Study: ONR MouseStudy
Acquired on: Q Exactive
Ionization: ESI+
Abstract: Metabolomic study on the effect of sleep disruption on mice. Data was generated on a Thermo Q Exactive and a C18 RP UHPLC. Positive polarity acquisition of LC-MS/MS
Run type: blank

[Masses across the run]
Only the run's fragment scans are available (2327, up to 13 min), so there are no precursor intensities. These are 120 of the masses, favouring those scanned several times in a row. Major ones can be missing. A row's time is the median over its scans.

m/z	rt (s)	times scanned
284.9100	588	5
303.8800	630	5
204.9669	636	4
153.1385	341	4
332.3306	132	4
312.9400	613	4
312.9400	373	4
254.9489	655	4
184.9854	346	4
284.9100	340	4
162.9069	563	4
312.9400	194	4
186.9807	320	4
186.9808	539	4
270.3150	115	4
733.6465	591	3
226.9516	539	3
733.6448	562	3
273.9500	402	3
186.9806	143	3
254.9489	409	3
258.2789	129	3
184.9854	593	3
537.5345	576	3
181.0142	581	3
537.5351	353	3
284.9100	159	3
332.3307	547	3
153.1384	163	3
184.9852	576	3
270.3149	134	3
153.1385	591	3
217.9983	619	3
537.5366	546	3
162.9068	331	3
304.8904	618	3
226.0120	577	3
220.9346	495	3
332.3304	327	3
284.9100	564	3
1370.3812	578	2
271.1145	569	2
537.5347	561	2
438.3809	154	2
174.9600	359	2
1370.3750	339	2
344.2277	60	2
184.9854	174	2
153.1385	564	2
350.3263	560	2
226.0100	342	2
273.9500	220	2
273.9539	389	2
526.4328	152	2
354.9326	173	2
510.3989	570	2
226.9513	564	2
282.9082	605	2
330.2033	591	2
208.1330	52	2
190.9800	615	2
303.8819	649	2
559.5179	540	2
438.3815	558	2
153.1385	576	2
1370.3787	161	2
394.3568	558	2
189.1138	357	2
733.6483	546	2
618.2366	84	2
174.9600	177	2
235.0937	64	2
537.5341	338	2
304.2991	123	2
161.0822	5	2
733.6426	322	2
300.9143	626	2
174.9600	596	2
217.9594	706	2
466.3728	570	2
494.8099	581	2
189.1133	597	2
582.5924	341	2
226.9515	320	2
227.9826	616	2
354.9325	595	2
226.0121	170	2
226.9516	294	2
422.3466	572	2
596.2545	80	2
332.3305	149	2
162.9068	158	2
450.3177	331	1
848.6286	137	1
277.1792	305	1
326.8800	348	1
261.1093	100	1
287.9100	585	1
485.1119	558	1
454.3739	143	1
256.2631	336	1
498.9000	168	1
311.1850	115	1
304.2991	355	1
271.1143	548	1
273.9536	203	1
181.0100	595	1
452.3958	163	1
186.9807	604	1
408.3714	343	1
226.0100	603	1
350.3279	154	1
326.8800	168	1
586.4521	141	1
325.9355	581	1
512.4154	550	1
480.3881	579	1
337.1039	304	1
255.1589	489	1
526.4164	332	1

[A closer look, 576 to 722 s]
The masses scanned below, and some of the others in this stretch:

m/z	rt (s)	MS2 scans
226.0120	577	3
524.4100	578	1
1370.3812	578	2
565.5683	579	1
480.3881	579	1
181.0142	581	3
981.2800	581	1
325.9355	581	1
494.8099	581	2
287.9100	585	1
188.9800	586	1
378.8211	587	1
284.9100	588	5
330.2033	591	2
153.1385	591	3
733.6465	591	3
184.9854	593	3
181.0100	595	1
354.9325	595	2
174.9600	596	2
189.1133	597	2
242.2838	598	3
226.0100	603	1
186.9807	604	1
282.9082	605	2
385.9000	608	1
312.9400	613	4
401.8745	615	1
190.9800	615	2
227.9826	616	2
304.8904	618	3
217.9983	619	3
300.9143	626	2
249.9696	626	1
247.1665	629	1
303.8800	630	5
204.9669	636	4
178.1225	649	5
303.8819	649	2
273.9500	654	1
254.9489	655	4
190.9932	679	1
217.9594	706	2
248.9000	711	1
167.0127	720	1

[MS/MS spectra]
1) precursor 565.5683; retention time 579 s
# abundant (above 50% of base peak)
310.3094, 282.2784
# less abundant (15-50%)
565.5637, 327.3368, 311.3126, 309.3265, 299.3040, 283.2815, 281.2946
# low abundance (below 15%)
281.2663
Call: [M+H]+ of C36H72N2O2; a weak lead is N-[2-(hexadecanoylamino)ethyl]octadecanamide, CCCCCCCCCCCCCCCCCC(=O)NCCNC(=O)CCCCCCCCCCCCCCC or something close to it. Likely class: Fatty Acyls.
Peaks:
  m/z 281.2946 C18H37N2+
  m/z 282.2784 C18H36NO+
  m/z 299.3040 C18H39N2O+
  m/z 309.3265 C20H41N2+
  m/z 310.3094 C20H40NO+
  m/z 327.3368 C20H43N2O+
  m/z 565.5637 C36H73N2O2+ (precursor)
Chance of each structure for C36H72N2O2 [M+H]+:
  N-[2-(hexadecanoylamino)ethyl]octadecanamide, CCCCCCCCCCCCCCCCCC(=O)NCCNC(=O)CCCCCCCCCCCCCCC 43%
  not listed 57%

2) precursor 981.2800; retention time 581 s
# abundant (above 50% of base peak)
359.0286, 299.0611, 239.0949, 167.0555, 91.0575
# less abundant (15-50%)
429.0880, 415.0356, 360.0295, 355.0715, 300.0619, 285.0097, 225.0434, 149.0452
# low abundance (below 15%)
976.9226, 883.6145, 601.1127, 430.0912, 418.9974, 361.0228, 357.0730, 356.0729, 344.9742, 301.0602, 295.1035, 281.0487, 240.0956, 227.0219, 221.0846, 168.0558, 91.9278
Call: Reads as siloxane background ion.

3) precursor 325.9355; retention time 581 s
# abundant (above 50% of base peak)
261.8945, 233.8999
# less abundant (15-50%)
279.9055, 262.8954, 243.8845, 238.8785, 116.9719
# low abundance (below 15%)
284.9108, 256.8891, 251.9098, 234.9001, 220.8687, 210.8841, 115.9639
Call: Reads as inorganic or metal-containing ion.

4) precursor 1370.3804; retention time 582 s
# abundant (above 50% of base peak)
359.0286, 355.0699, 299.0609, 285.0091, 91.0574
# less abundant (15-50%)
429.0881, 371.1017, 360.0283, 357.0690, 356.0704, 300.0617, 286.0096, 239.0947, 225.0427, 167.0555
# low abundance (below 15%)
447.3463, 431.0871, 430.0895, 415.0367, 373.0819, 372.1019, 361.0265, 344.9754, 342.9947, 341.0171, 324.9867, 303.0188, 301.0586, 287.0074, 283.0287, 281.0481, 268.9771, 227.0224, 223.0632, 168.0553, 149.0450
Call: Reads as siloxane background ion.

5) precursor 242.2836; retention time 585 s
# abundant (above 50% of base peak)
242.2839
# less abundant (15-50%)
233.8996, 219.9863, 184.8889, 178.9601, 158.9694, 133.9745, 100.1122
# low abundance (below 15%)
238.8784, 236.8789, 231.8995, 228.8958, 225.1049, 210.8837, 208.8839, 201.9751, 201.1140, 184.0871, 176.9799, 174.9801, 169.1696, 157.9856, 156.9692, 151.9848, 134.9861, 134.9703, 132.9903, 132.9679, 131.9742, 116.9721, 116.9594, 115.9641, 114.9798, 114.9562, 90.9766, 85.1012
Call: Tentative composition C16H36N+. Some main peaks are unassigned, so the spectrum may be mixed.

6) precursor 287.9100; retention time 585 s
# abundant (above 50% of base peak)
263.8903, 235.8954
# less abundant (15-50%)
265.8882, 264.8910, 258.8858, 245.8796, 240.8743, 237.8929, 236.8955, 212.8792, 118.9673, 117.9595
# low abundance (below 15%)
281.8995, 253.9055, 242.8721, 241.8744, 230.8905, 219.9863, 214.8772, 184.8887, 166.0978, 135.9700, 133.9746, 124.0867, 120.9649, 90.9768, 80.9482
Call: Reads as inorganic or metal-containing ion.

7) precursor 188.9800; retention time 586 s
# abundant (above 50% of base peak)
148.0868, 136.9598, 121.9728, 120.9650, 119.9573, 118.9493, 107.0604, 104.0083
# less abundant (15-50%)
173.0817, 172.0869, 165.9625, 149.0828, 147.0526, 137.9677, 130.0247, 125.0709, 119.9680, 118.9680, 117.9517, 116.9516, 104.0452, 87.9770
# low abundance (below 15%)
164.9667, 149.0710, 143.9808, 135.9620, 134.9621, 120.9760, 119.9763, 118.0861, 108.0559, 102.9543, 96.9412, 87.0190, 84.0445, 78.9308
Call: No confident match or formula.

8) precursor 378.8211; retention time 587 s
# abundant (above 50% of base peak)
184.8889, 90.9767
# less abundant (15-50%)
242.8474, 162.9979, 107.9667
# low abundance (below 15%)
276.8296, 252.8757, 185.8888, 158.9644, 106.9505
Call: Reads as inorganic or metal-containing ion.

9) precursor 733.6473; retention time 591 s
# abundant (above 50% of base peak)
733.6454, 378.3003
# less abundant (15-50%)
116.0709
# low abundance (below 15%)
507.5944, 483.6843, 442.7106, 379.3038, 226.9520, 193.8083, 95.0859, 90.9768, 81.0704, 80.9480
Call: Unassigned.

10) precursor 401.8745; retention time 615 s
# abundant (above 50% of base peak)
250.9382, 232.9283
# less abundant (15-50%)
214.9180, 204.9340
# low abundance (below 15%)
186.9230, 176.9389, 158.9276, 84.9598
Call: Reads as inorganic or metal-containing ion.

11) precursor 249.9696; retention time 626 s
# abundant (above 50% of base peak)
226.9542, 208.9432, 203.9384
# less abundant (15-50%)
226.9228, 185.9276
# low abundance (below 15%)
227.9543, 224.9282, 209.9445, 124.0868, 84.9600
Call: Reads as inorganic or metal-containing ion.

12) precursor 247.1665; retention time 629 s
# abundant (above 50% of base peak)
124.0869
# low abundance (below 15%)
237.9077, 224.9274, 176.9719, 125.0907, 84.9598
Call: Tentative composition C12H19N6+.
Peaks:
  m/z 124.0869 C6H10N3+

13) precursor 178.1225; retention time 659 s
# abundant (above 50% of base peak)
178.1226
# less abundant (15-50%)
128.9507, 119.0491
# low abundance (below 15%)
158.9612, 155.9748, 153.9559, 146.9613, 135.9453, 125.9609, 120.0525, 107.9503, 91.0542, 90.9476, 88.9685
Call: [M]+ of C11H16NO, probably trimethyl(phenacyl)azanium, C[N+](C)(C)CC(=O)c1ccccc1. A better scan would help confirm this.
Peaks:
  m/z 91.0542 C7H7+ (C4H9NO lost)
  m/z 119.0491 C8H7O+ (*CC(=O)c1ccccc1)
  m/z 178.1226 C11H16NO+ (precursor)
Chance of each structure for C11H16NO [M]+:
  trimethyl(phenacyl)azanium, C[N+](C)(C)CC(=O)c1ccccc1 72%
  not listed 28%

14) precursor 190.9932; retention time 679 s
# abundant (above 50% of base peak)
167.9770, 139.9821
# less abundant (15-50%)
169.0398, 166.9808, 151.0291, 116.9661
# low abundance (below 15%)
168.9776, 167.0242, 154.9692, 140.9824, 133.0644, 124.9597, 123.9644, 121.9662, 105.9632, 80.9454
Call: Reads as inorganic or metal-containing ion.

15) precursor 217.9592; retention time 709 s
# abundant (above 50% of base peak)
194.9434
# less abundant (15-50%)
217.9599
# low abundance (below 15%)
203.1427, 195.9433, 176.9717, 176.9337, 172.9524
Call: Reads as inorganic or metal-containing ion.

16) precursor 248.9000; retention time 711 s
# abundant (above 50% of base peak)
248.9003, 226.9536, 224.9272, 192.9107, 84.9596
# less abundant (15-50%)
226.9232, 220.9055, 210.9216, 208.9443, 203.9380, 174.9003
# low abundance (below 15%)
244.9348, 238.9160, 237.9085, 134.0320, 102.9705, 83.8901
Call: Reads as inorganic or metal-containing ion.

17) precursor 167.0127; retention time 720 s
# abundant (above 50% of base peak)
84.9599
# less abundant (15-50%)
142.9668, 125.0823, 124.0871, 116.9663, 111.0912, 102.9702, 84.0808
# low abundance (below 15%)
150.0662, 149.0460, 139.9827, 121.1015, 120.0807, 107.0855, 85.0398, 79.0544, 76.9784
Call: No annotation.

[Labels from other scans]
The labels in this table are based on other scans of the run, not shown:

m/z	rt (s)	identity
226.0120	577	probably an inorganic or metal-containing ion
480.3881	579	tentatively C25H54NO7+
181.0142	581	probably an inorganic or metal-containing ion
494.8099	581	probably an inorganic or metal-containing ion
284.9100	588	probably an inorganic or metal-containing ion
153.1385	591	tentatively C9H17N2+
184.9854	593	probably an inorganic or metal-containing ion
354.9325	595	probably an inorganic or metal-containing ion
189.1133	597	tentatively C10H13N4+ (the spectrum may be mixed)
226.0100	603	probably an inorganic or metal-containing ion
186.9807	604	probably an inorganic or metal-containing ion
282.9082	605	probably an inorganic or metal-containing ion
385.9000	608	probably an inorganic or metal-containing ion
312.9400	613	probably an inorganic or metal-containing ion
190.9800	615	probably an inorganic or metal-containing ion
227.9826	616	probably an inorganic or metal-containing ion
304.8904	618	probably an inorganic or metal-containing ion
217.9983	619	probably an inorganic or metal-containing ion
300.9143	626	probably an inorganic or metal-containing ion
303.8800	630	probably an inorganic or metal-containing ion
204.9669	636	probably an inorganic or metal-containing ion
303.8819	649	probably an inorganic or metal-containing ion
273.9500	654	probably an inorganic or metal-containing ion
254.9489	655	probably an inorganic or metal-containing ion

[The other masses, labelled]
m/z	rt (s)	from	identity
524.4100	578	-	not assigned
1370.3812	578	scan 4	probably a siloxane background ion
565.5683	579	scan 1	tentatively N-[2-(hexadecanoylamino)ethyl]octadecanamide or an isomer, C36H72N2O2 [M+H]+, usually a lab contaminant
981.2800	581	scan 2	probably a siloxane background ion
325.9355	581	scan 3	probably an inorganic or metal-containing ion
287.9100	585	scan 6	probably an inorganic or metal-containing ion
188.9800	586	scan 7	not assigned
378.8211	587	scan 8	probably an inorganic or metal-containing ion
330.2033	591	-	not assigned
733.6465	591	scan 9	not assigned
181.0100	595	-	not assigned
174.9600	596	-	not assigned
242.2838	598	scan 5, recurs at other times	tentatively C16H36N+ (the spectrum may be mixed) (perhaps background, or a peak's tail)
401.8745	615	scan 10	probably an inorganic or metal-containing ion
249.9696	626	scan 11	probably an inorganic or metal-containing ion
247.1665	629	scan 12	tentatively C12H19N6+
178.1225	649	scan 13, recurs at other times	likely trimethyl(phenacyl)azanium, C11H16NO [M]+ (perhaps background, or a peak's tail)
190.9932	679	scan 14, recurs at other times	probably an inorganic or metal-containing ion (perhaps background, or a peak's tail)
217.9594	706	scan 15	probably an inorganic or metal-containing ion
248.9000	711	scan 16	probably an inorganic or metal-containing ion
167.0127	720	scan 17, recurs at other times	not assigned (perhaps background, or a peak's tail)